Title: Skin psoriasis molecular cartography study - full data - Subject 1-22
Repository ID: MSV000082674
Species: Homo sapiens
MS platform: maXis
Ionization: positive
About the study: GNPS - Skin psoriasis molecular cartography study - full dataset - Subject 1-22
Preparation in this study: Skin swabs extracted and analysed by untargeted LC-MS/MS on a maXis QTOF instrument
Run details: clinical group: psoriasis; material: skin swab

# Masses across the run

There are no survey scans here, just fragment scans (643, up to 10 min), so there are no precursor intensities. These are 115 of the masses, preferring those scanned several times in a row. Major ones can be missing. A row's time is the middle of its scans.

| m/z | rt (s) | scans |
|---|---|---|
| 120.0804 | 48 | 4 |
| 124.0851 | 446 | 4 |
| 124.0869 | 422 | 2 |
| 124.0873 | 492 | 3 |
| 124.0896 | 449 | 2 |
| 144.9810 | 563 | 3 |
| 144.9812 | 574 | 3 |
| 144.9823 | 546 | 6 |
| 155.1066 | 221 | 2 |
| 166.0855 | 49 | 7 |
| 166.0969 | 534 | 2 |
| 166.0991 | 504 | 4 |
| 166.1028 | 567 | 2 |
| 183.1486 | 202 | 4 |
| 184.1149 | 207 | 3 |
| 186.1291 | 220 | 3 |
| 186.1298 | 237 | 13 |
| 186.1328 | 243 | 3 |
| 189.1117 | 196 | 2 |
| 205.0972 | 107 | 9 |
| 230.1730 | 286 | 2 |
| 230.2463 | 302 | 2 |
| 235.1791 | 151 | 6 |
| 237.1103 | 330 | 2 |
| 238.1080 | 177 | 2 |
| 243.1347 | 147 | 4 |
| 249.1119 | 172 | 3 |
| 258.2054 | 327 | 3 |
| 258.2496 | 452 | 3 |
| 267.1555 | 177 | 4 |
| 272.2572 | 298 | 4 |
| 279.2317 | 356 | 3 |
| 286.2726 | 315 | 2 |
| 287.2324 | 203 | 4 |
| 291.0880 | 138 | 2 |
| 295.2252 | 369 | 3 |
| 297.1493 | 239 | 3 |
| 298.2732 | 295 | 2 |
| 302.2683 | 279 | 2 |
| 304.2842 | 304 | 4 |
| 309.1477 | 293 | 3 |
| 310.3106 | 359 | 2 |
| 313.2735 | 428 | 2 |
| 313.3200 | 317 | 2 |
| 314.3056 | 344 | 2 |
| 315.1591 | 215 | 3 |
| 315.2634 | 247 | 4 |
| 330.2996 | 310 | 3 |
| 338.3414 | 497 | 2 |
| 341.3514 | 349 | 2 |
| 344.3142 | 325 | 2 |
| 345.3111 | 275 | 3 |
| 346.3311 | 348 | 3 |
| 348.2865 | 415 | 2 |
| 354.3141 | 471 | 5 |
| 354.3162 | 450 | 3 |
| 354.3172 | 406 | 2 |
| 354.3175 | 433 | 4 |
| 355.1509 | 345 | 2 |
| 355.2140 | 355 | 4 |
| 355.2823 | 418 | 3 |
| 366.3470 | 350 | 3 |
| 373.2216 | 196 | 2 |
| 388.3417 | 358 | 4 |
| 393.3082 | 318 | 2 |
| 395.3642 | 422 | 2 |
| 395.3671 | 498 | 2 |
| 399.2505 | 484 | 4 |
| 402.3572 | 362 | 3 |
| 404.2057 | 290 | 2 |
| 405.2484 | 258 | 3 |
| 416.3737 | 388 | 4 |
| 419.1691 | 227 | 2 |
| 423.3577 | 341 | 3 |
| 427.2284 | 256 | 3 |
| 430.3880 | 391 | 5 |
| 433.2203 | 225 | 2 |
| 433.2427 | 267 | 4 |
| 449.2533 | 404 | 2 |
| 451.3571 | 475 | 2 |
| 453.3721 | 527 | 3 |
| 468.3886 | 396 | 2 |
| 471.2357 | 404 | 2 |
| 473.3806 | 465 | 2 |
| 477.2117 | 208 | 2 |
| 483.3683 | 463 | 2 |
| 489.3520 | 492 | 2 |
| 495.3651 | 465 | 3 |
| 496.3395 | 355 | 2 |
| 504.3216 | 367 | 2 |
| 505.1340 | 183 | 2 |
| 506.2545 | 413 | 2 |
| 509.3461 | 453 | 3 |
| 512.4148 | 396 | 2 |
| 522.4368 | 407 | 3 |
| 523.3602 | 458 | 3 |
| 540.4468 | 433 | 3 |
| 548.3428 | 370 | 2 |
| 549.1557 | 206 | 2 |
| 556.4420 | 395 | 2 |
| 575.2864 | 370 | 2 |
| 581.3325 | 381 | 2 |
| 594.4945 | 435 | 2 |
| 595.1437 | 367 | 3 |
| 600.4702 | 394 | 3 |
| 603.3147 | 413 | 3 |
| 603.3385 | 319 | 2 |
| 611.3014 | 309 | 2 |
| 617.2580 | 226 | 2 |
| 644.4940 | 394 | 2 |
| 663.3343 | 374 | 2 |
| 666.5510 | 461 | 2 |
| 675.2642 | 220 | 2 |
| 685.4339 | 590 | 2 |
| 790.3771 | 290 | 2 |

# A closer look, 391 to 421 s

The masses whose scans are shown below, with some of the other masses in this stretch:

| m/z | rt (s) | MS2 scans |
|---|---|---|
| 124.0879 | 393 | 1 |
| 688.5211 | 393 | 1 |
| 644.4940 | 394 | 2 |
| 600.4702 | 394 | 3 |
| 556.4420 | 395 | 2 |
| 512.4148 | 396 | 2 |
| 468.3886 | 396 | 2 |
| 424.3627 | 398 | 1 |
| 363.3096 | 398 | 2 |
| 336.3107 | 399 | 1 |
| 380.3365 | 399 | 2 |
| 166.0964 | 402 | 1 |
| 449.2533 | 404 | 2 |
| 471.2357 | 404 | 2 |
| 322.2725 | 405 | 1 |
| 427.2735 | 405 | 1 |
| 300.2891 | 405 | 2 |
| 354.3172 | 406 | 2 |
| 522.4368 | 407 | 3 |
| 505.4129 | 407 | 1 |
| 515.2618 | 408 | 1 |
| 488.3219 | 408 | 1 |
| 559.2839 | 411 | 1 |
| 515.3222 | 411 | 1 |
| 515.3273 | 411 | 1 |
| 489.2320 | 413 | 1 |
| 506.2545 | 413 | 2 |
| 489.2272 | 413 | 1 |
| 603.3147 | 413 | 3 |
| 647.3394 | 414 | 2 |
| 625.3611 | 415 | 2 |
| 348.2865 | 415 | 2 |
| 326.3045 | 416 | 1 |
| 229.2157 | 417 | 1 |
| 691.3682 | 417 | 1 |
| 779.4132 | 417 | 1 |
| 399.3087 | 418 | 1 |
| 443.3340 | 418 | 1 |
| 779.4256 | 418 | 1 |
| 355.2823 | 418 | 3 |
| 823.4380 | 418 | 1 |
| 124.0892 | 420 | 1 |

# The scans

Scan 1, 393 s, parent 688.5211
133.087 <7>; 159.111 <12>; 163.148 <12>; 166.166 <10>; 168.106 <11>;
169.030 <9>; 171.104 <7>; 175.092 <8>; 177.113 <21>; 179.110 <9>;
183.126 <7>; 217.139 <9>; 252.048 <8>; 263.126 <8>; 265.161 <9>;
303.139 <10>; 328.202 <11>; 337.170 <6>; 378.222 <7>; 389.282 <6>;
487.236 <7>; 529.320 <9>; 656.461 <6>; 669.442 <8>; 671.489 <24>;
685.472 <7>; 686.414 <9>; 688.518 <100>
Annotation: Tentative composition C34H74NO12+. This scan alone may not settle the call.

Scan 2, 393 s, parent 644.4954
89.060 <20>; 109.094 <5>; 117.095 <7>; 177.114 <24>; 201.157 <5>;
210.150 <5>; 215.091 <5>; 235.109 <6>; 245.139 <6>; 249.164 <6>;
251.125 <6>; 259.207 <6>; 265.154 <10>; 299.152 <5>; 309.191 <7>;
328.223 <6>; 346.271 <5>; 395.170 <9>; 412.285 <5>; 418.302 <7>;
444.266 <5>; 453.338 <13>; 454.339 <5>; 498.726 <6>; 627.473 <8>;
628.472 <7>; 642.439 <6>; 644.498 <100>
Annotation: Tentative composition C32H70NO11+.

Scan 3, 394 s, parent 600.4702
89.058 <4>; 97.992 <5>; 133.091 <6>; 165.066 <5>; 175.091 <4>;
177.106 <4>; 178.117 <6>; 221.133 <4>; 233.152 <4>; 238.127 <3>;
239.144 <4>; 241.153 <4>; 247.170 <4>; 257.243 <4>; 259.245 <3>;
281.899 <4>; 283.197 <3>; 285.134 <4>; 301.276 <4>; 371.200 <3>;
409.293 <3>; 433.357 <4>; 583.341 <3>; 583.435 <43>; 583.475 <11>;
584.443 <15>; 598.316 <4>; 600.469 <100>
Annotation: Composition C30H66NO10+; not identified further. This scan alone may not settle the call.

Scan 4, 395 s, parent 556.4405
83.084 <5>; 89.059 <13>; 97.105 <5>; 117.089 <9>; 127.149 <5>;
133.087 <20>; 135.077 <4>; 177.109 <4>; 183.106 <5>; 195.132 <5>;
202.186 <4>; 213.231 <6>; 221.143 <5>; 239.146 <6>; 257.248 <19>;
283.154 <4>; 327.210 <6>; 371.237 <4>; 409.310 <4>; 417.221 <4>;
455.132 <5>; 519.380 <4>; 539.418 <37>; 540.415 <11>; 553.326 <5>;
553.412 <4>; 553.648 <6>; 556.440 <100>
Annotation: Tentative composition C28H62NO9+. This scan alone may not settle the call.

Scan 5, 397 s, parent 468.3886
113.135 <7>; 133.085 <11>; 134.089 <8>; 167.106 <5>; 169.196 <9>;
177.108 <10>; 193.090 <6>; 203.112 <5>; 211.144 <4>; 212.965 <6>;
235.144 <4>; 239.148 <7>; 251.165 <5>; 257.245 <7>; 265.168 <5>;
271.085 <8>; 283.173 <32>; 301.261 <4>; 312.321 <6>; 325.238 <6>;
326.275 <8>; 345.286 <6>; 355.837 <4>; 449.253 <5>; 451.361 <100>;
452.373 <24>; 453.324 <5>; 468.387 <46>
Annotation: Likely formula C24H50O7 ([M+NH4]+, ion C24H54NO7+). This scan alone may not settle the call.
Peak assignments:
  m/z 468.387 C24H54NO7+ (precursor)
  m/z 451.361 C24H51O7+ (NH3 lost)
  m/z 257.245 C16H33O2+
  m/z 251.165 C15H23O3+
  m/z 239.148 C10H23O6+
  m/z 169.196 C12H25+
  m/z 167.106 C10H15O2+
Ranked candidates for C24H50O7 [M+NH4]+:
  Hexaethylene glycol monododecyl ether, CCCCCCCCCCCCOCCOCCOCCOCCOCCOCCO: 0.24
  not listed: 0.76

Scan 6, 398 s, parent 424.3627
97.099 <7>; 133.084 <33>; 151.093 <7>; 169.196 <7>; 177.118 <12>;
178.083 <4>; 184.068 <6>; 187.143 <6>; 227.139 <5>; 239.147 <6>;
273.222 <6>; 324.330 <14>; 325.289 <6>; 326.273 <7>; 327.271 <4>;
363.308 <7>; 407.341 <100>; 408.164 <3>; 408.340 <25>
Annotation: Tentative composition C22H50NO6+. This scan alone may not settle the call.

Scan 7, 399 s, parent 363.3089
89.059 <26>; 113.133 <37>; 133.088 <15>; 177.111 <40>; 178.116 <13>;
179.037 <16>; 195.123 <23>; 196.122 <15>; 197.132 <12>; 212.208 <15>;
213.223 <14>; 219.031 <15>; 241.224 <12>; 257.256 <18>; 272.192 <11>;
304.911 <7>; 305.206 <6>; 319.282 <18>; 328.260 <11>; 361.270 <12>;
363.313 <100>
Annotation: [M+H]+ of C20H42O5; a weak lead is 3,6,9,12-Tetraoxatetracosan-1-ol, CCCCCCCCCCCCOCCOCCOCCOCCO or something close to it.

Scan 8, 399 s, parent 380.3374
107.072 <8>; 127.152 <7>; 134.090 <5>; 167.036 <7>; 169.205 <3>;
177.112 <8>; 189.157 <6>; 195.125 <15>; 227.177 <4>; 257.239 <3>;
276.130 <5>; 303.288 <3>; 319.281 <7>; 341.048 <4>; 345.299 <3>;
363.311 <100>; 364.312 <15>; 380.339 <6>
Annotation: Appears at about the same time as scan 7, and the two masses fit one molecule, C20H42O5, as [M+H]+ there and [M+NH4]+ here. Likely 3,6,9,12-Tetraoxatetracosan-1-ol, CCCCCCCCCCCCOCCOCCOCCOCCO or a close isomer (C20H42O5, [M+NH4]+).
Peak assignments:
  m/z 380.339 C20H46NO5+ (precursor)
  m/z 363.311 C20H43O5+ (NH3 lost)

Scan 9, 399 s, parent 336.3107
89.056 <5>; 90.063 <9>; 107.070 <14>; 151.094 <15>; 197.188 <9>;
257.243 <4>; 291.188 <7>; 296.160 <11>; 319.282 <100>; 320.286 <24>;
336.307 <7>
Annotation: Likely Triethylene Glycol Monododecyl Ether, CCCCCCCCCCCCOCCOCCOCCO or a close isomer (C18H38O4, [M+NH4]+). Class: Organooxygen compounds. This scan alone may not settle the call.
Peak assignments:
  m/z 336.307 C18H42NO4+ (precursor)
  m/z 319.282 C18H39O4+ (NH3 lost)
  m/z 107.070 C4H11O3+

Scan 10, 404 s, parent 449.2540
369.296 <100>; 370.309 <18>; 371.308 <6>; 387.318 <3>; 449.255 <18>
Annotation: Likely 2-[2-(2-tetradecoxyethoxy)ethoxy]ethyl hydrogen sulfate, CCCCCCCCCCCCCCOCCOCCOCCOS(=O)(=O)O or a close isomer (C20H42O7S, [M+Na]+). Class: Organic sulfuric acids and derivatives.
Peak assignments:
  m/z 449.255 C20H42NaO7S+ (precursor)
  m/z 369.296 C20H42NaO4+ (SO3 lost)

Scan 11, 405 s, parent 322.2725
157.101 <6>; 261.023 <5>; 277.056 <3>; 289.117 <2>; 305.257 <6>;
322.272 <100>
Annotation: Tentative composition C18H37NNaO2+. This ion alone may not settle the call.

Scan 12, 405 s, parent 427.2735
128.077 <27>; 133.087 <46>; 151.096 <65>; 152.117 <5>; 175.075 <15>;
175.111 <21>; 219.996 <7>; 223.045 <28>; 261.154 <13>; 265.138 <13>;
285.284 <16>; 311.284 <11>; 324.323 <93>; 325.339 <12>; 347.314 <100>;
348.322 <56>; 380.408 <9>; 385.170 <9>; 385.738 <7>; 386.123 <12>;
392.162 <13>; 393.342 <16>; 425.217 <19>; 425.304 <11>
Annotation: Comes out with scan 10, and the two masses fit one molecule, C20H42O7S, as [M+Na]+ there and [M+H]+ here. Likely 2-[2-(2-tetradecoxyethoxy)ethoxy]ethyl hydrogen sulfate, CCCCCCCCCCCCCCOCCOCCOCCOS(=O)(=O)O or a close isomer (C20H42O7S, [M+H]+). Some main peaks are unassigned, so the spectrum may be mixed.

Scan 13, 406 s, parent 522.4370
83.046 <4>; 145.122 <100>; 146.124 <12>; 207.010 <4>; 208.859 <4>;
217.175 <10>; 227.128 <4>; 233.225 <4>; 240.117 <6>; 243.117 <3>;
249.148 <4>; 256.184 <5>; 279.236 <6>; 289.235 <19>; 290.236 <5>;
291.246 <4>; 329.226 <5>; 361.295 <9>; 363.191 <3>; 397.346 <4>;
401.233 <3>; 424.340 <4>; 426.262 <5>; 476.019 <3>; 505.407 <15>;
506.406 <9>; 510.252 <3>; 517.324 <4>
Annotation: Tentative composition C28H60NO7+. This scan alone may not settle the call.
Peak assignments:
  m/z 506.406 C27H56NO7+ (CH4 lost)
  m/z 505.407 C28H57O7+ (NH3 lost)
  m/z 361.295 C20H41O5+
  m/z 249.148 C15H21O3+
  m/z 145.122 C8H17O2+

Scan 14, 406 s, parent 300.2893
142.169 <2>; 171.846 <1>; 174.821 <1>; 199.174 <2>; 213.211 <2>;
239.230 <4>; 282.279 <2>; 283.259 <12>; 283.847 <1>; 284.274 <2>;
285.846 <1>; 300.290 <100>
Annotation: Likely formula C18H37NO2 ([M+H]+, ion C18H38NO2+).

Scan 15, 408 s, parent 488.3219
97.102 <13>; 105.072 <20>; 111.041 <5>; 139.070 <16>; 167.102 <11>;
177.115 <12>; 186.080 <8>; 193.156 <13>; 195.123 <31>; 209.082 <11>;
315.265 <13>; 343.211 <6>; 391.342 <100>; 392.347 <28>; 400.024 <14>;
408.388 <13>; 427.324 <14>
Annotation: Likely formula C22H46O8S ([M+NH4]+, ion C22H50NO8S+). This scan alone may not settle the call.
Peak assignments:
  m/z 391.342 C22H47O5+ (H3NO3S lost)
  m/z 209.082 C11H13O4+
  m/z 195.123 C8H19O5+
  m/z 177.115 C11H15NO+•
  m/z 105.072 C5H13S+
  m/z 97.102 C7H13+
Ranked candidates for C22H46O8S [M+NH4]+:
  CCCCCCCCCCCCCCOCCOCCOCCOCCOS(=O)(=O)O: 0.44
  not listed: 0.56

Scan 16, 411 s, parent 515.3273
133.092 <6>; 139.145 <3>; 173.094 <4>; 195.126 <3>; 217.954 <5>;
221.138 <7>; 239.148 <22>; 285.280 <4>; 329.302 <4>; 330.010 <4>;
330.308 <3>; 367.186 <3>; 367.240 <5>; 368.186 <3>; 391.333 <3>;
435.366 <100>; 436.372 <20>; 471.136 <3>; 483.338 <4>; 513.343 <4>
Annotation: Tentative composition C24H51O9S+. This scan alone may not settle the call.
Peak assignments:
  m/z 435.366 C24H51O6+ (SO3 lost)
  m/z 285.280 C18H37O2+
  m/z 239.148 C10H23O6+
  m/z 221.138 C10H21O5+
Ranked candidates for C24H50O9S [M+H]+:
  CCCCCCCCCCCCCCOCCOCCOCCOCCOCCOS(=O)(=O)O: 0.23
  CCCCCCCCCCOCCCOCCCOCCCOCCCOCCOS(=O)(=O)O: 0.07
  not listed: 0.70

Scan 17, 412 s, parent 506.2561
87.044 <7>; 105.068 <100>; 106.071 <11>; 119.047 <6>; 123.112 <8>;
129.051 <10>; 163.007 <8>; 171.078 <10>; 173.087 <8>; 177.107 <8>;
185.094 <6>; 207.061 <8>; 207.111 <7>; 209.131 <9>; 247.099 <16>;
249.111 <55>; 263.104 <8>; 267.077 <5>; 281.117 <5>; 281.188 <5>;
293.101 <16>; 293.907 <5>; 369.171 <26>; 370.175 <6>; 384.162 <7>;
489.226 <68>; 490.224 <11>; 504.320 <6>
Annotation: By mass alone: 87.044 C4H7O2+. Candidate ion formulas, none certain: C25H41NNaO6S+, score 0.12.

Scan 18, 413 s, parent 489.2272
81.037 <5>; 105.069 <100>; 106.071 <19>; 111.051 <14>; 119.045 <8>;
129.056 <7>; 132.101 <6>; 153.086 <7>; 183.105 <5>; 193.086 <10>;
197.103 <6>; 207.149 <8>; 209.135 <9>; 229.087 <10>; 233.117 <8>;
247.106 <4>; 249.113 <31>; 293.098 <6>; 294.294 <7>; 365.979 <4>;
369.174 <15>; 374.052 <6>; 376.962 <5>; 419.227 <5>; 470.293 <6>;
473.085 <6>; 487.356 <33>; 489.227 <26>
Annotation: Tentative composition C30H33O6+. This ion alone may not settle the call.
Peak assignments:
  m/z 489.227 C30H33O6+ (precursor)
  m/z 249.113 C14H17O4+
  m/z 233.117 C14H17O3+
  m/z 229.087 C14H13O3+
  m/z 197.103 C7H17O6+
  m/z 193.086 C11H13O3+
  m/z 105.069 C8H9+

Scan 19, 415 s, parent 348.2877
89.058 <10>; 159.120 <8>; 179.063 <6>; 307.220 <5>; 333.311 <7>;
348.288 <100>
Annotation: Tentative composition C22H38NO2+. This scan alone may not settle the call.

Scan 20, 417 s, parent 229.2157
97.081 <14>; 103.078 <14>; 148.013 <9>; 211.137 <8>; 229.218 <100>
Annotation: Tentative composition C14H29O2+.

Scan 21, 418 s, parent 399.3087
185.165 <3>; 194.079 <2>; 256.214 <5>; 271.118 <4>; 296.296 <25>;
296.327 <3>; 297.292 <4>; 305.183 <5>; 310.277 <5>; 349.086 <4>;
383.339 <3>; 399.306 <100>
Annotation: Tentative composition C21H44NaO5+. This ion alone may not settle the call.

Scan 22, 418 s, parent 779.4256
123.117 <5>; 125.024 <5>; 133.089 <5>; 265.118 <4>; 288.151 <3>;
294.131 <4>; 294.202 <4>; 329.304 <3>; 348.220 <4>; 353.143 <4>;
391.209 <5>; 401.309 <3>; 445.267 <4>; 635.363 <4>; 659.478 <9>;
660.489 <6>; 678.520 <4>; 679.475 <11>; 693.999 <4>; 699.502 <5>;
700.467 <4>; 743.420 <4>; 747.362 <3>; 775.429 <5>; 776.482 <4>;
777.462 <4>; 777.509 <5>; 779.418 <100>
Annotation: By mass alone: 125.024 C6H5O3+, 123.117 C9H15+.

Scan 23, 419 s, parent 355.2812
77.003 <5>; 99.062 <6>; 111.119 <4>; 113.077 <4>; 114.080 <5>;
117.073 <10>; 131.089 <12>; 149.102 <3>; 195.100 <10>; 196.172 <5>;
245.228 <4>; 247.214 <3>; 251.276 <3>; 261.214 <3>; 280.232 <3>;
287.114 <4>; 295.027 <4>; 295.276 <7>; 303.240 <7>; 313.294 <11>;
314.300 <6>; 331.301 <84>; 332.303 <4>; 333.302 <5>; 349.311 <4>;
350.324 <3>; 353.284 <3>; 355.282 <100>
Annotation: Tentative composition C21H39O4+. This scan alone may not settle the call.

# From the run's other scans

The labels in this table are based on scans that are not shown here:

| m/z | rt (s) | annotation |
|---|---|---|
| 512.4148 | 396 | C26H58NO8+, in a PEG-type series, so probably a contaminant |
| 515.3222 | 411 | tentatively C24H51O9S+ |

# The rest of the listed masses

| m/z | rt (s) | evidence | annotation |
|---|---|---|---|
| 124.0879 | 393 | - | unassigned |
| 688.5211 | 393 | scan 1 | tentatively C34H74NO12+, in a PEG-type series, so probably a contaminant |
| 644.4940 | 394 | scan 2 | tentatively C32H70NO11+, in a PEG-type series, so probably a contaminant |
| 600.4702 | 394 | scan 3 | probably C30H66NO10+, in a PEG-type series, so probably a contaminant |
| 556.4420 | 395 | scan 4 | tentatively C28H62NO9+, in a PEG-type series, so probably a contaminant |
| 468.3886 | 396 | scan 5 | probably C24H50O7 [M+NH4]+, in a PEG-type series, so probably a contaminant |
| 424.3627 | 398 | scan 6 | tentatively C22H50NO6+, in a PEG-type series, so probably a contaminant |
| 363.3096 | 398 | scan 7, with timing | probably [M+H]+ of the molecule that gives 380.3365 (likely 3,6,9,12-Tetraoxatetracosan-1-ol or an isomer), usually a lab contaminant |
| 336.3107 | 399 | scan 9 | likely Triethylene Glycol Monododecyl Ether or an isomer, C18H38O4 [M+NH4]+, usually a lab contaminant |
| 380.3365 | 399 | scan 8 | likely 3,6,9,12-Tetraoxatetracosan-1-ol or an isomer, C20H42O5 [M+NH4]+, usually a lab contaminant |
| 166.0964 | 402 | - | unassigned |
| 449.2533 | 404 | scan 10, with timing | probably [M+Na]+ of the molecule that gives 427.2735 (C20H42O7S), usually a lab contaminant |
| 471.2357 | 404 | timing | probably [M+2Na-H]+ of the molecule that gives 427.2735 (C20H42O7S), usually a lab contaminant |
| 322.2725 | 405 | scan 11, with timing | probably [M+Na]+ of the molecule that gives 300.2891 (C18H37NO2) |
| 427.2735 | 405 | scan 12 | likely 2-[2-(2-tetradecoxyethoxy)ethoxy]ethyl hydrogen sulfate or an isomer, C20H42O7S [M+H]+ (the spectrum may be mixed), usually a lab contaminant |
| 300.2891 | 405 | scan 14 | probably C18H37NO2 [M+H]+ |
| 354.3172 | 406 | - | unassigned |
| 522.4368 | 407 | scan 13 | tentatively C28H60NO7+ |
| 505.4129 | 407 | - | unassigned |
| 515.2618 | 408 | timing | probably [M+2Na-H]+ of the molecule that gives 488.3219 (C22H46O8S) |
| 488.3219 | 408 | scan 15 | probably C22H46O8S [M+NH4]+ |
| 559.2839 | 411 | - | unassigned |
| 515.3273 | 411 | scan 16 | tentatively C24H51O9S+ |
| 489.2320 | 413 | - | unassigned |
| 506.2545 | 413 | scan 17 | unassigned |
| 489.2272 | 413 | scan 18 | tentatively C30H33O6+ |
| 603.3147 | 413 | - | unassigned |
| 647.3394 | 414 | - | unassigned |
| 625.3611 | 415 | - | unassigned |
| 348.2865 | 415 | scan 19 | tentatively C22H38NO2+ |
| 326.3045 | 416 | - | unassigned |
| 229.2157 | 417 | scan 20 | tentatively C14H29O2+ |
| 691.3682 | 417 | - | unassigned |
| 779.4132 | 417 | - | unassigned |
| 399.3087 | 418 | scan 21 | tentatively C21H44NaO5+ |
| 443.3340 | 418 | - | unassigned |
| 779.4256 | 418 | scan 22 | unassigned |
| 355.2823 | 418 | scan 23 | tentatively C21H39O4+ |
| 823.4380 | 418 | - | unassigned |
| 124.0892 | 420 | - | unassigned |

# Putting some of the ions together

- At 399 s, 2 masses probably come from one molecule, likely 3,6,9,12-Tetraoxatetracosan-1-ol or an isomer (C20H42O5), usually a lab contaminant: 380.3365 [M+NH4]+ and 363.3096 [M+H]+.
- At 405 s, 3 masses probably come from one molecule, likely 2-[2-(2-tetradecoxyethoxy)ethoxy]ethyl hydrogen sulfate or an isomer (C20H42O7S), usually a lab contaminant: 427.2735 [M+H]+, 449.2533 [M+Na]+ and 471.2357 [M+2Na-H]+.
- At 405 s, 2 masses probably come from one molecule, C18H37NO2: 300.2891 [M+H]+ and 322.2725 [M+Na]+.
- At 408 s, 2 masses probably come from one molecule, C22H46O8S: 488.3219 [M+NH4]+ and 515.2618 [M+2Na-H]+.